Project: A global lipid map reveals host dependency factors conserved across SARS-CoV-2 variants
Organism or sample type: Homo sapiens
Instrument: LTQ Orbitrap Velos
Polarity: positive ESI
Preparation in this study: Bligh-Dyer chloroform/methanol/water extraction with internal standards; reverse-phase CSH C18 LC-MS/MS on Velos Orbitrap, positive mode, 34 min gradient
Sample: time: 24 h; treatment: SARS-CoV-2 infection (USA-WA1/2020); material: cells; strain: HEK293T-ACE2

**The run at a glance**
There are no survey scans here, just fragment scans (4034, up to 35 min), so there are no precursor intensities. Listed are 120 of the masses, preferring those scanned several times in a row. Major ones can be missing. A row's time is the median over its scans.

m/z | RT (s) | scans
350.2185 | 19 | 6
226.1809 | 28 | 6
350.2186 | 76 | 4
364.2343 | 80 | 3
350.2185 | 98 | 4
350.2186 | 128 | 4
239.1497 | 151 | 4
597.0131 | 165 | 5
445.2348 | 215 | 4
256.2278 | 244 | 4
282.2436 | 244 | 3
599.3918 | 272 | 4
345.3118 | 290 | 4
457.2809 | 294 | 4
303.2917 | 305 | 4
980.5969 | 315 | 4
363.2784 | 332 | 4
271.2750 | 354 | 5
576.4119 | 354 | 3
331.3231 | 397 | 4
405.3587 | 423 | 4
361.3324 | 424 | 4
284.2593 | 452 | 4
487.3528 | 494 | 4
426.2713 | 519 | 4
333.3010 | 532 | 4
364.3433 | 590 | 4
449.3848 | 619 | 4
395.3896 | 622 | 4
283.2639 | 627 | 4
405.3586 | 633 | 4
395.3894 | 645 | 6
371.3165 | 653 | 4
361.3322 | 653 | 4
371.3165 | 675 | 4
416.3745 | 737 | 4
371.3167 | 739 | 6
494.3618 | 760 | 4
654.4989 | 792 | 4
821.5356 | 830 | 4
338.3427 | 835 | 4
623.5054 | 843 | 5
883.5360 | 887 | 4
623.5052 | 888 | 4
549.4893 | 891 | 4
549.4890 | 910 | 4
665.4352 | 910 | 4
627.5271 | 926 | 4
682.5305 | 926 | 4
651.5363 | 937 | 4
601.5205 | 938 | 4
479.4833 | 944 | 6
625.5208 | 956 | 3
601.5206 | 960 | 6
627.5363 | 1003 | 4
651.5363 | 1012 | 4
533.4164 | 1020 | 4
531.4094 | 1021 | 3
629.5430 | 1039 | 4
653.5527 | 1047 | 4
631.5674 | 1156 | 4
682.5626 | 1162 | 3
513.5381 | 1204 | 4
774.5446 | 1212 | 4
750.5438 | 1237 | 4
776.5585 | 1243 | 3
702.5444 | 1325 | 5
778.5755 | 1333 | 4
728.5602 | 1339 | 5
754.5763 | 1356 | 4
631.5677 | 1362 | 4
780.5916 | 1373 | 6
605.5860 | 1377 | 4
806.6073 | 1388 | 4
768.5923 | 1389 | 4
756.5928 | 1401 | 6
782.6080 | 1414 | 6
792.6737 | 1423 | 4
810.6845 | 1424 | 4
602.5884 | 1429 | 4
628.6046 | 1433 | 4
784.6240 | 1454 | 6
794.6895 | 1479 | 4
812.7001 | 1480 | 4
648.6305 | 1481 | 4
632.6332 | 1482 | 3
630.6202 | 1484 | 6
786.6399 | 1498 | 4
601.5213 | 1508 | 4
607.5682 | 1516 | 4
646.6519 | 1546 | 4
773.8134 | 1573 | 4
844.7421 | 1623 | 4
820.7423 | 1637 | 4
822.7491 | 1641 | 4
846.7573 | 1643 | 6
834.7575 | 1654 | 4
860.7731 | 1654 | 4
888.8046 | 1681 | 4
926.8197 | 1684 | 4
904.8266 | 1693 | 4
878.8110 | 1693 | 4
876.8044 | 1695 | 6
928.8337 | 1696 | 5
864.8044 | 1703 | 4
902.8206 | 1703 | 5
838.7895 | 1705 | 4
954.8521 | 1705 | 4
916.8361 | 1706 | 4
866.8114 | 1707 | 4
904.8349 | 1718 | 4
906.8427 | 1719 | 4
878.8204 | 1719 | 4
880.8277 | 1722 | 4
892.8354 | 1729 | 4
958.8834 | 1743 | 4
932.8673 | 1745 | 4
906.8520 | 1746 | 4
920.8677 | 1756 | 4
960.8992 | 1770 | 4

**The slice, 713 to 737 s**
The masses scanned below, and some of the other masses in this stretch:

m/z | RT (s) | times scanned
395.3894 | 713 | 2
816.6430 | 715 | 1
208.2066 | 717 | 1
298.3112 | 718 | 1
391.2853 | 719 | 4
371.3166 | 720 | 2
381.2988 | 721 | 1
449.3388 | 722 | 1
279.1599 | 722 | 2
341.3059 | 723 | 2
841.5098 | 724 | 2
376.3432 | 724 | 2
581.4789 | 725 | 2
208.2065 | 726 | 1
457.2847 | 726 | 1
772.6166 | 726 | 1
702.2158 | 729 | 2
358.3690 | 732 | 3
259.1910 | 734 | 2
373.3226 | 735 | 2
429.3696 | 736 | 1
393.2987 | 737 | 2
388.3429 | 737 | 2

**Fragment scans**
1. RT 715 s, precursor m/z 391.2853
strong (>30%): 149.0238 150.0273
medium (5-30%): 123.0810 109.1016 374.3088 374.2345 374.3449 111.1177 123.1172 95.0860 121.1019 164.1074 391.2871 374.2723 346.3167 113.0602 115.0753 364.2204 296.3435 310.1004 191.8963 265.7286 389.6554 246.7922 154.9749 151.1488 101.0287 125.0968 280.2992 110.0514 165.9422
Composition C24H39O4+; not identified further. Confidence 0.97. Class: Benzene and substituted derivatives.
Annotated peaks: m/z 95.0860 C7H11+ | m/z 109.1016 C8H13+ | m/z 111.1177 C8H15+ | m/z 113.0602 C6H9O2+ | m/z 115.0753 C6H11O2+ | m/z 121.1019 C9H13+ | m/z 123.0810 C8H11O+ | m/z 123.1172 C9H15+ | m/z 125.0968 C8H13O+ | m/z 149.0238 C8H5O3+ | m/z 151.1488 C11H19+ | m/z 391.2871 C24H39O4+ (precursor)
Possible structures for C24H38O4 [M+H]+ (probability): 4% Dioctyl Phthalate, CCCCCCCCOC(=O)c1ccccc1C(=O)OCCCCCCCC | 3% 2-O-octan-3-yl 1-O-octyl benzene-1,2-dicarboxylate, CCCCCCCCOC(=O)c1ccccc1C(=O)OC(CC)CCCCC | 3% Di-n-2-propylpentylphthalate, CCCC(CCC)COC(=O)c1ccccc1C(=O)OCC(CCC)CCC | 90% something else

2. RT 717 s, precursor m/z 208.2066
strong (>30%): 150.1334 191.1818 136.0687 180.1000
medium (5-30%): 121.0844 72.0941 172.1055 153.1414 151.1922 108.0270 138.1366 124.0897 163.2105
Best ion formula, uncertain: C14H26N+. Much of the strong signal is not assigned to this ion.

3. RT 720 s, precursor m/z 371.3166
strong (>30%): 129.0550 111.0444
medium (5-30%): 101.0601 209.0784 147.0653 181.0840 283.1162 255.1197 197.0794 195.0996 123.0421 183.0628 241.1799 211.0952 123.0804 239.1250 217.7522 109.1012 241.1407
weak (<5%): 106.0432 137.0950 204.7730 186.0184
Tentatively Di(2-ethylhexyl) adipate, CCCCC(CC)COC(=O)CCCCC(=O)OCC(CC)CCCC (C22H42O4, [M+H]+). Confidence 0.65. Class: Fatty Acyls.
Annotated peaks: m/z 101.0601 C5H9O2+ | m/z 109.1012 C8H13+ | m/z 111.0444 C6H7O2+ | m/z 123.0804 C8H11O+ | m/z 129.0550 C6H9O3+ | m/z 147.0653 C6H11O4+ | m/z 241.1799 C14H25O3+
Possible structures for C22H42O4 [M+H]+ (probability): 65% Di(2-ethylhexyl) adipate, CCCCC(CC)COC(=O)CCCCC(=O)OCC(CC)CCCC | 11% Dioctyl adipate, CCCCCCCCOC(=O)CCCCC(=O)OCCCCCCCC | 24% something else

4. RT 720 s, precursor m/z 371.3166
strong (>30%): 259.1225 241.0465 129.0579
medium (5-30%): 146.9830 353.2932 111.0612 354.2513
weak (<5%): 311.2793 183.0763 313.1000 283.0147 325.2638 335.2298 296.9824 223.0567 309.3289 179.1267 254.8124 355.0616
Composition C22H43O4+; not identified further. A better scan would help confirm this. Much of the strong signal is not assigned to this ion.

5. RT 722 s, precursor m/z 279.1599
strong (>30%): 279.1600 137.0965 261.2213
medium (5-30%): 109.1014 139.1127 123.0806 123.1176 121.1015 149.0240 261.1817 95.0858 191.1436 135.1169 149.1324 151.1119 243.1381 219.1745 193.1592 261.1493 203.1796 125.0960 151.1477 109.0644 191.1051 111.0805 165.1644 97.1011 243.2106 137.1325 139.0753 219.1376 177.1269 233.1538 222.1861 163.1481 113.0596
Likely formula C16H22O4 ([M+H]+, ion C16H23O4+). Confidence 0.90.
Annotated peaks: m/z 95.0858 C7H11+ | m/z 97.1011 C7H13+ | m/z 109.0644 C7H9O+ | m/z 109.1014 C8H13+ | m/z 111.0805 C7H11O+ | m/z 113.0596 C6H9O2+ | m/z 121.1015 C9H13+ | m/z 123.0806 C8H11O+ | m/z 123.1176 C9H15+ | m/z 125.0960 C8H13O+ | m/z 135.1169 C10H15+ | m/z 137.0965 C9H13O+ | m/z 137.1325 C10H17+ | m/z 139.0753 C8H11O2+ | m/z 139.1127 C9H15O+ | m/z 149.0240 C8H5O3+ | m/z 149.1324 C11H17+ | m/z 151.1119 C10H15O+ | m/z 163.1481 C12H19+ | m/z 165.1644 C12H21+ | m/z 191.1436 C13H19O+ | m/z 193.1592 C13H21O+ | m/z 233.1538 C15H21O2+ | m/z 243.1381 C16H19O2+ | m/z 261.1493 C16H21O3+ | m/z 279.1600 C16H23O4+ (precursor)
Possible structures for C16H22O4 [M+H]+ (probability): 11% Dibutyl phthalate, CCCCOC(=O)c1ccccc1C(=O)OCCCC | 3% Diisobutyl phthalate, CC(C)COC(=O)c1ccccc1C(=O)OCC(C)C | 86% something else

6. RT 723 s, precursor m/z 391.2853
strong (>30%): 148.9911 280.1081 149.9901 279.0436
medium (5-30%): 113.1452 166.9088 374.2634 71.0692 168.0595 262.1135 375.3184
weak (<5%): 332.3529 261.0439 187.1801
Composition C24H39O4+; not identified further. A better scan would help confirm this. Much of the strong signal is not assigned to this ion.

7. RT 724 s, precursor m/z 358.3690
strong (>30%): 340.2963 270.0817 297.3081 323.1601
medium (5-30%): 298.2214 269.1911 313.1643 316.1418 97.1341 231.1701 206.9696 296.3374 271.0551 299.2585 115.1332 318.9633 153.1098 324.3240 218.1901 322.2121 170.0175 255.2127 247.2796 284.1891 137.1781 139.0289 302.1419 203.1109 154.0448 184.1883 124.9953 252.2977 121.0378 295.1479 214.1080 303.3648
Best ion formula, uncertain: C22H48NO2+. Much of the strong signal is not assigned to this ion.

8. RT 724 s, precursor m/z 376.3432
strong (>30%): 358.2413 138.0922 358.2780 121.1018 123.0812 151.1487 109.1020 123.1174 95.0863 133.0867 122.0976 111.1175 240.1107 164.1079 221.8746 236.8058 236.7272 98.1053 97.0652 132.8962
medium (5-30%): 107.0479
Best ion formula, uncertain: C21H46NO4+. Another ion of the same compound would help confirm this. Confidence 0.60.
Annotated peaks: m/z 95.0863 C7H11+ | m/z 97.0652 C6H9O+ | m/z 109.1020 C8H13+ | m/z 111.1175 C8H15+ | m/z 121.1018 C9H13+ | m/z 123.0812 C8H11O+ | m/z 123.1174 C9H15+ | m/z 151.1487 C11H19+

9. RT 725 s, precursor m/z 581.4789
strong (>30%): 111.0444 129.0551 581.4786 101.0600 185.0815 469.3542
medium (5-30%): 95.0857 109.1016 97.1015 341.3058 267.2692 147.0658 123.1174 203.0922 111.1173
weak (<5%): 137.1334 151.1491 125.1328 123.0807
Ranked ion formulas (unconfirmed): C35H65O6+ 0.89. Under C35H65O6+: assigned ions: 469.3542 C27H49O6+, 341.3058 C21H41O3+, 267.2692 C18H35O+, 203.0922 C9H15O5+, 185.0815 C9H13O4+, 147.0658 C6H11O4+, 137.1334 C10H17+, 129.0551 C6H9O3+, 123.1174 C9H15+, 111.1173 C8H15+, 111.0444 C6H7O2+, 109.1016 C8H13+, 101.0600 C5H9O2+, 97.1015 C7H13+, 95.0857 C7H11+.

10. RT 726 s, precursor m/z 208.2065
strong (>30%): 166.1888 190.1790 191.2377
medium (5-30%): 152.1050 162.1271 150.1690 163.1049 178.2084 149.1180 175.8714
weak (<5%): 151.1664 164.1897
Best ion formula, uncertain: C14H26N+. Much of the strong signal is not assigned to this ion.

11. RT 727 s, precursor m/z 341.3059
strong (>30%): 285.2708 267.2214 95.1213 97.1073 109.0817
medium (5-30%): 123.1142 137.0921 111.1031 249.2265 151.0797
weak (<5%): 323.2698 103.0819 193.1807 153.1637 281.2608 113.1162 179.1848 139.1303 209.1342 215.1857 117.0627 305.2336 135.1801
Best ion formula, uncertain: C21H41O3+. A better scan would help confirm this. Much of the strong signal is not assigned to this ion.

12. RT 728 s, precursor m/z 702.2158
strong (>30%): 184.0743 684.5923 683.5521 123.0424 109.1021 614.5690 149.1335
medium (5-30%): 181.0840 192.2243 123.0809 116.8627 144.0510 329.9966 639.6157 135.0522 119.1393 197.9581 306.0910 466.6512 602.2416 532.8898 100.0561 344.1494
Small ions: 149.1335 C11H17+, 123.0809 C8H11O+, 109.1021 C8H13+.

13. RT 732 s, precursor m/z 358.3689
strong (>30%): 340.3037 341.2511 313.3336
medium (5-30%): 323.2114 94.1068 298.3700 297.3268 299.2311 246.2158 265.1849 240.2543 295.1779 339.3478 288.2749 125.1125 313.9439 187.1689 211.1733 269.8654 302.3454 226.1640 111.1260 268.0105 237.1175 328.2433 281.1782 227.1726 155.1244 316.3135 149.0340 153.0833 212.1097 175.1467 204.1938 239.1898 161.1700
Best ion formula, uncertain: C22H48NO2+.

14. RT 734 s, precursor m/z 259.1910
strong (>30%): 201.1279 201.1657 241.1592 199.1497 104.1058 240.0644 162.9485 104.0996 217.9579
Best ion formula, uncertain: C14H27O4+. A better scan would help confirm this.

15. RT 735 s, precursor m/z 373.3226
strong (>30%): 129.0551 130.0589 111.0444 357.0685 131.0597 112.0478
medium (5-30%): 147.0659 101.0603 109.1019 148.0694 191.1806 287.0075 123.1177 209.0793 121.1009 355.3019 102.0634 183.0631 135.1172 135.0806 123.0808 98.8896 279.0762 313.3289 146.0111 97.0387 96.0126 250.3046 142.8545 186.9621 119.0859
Small ions: 147.0659 C6H11O4+, 135.1172 C10H15+, 129.0551 C6H9O3+, 123.1177 C9H15+, 123.0808 C8H11O+, 121.1009 C9H13+, 119.0859 C9H11+, 111.0444 C6H7O2+, 109.1019 C8H13+, 101.0603 C5H9O2+.

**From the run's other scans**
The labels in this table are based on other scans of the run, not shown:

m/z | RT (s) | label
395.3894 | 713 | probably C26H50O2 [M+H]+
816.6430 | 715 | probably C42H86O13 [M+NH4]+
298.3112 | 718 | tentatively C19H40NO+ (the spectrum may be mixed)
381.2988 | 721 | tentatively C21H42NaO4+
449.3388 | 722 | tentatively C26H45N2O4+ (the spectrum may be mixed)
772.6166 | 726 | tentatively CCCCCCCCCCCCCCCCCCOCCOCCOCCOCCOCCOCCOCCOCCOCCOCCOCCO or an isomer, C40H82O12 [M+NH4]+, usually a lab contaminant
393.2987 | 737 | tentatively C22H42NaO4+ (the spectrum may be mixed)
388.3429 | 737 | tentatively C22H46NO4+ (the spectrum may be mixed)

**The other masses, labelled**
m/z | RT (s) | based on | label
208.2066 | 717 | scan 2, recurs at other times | tentatively C14H26N+ (the spectrum may be mixed) (perhaps background, or a peak's tail)
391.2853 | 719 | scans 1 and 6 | C24H39O4+
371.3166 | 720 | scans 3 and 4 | tentatively Di(2-ethylhexyl) adipate, C22H42O4 [M+H]+, usually a lab contaminant
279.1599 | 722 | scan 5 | probably C16H22O4 [M+H]+
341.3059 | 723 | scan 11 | tentatively C21H41O3+ (the spectrum may be mixed)
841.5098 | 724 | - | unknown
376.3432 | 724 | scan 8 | tentatively C21H46NO4+
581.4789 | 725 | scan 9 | unknown
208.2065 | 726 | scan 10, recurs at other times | tentatively C14H26N+ (the spectrum may be mixed) (perhaps background, or a peak's tail)
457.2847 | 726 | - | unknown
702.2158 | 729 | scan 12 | unknown
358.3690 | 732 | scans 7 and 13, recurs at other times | tentatively C22H48NO2+ (the spectrum may be mixed) (perhaps background, or a peak's tail)
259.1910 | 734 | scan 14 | tentatively C14H27O4+
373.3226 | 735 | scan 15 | unknown
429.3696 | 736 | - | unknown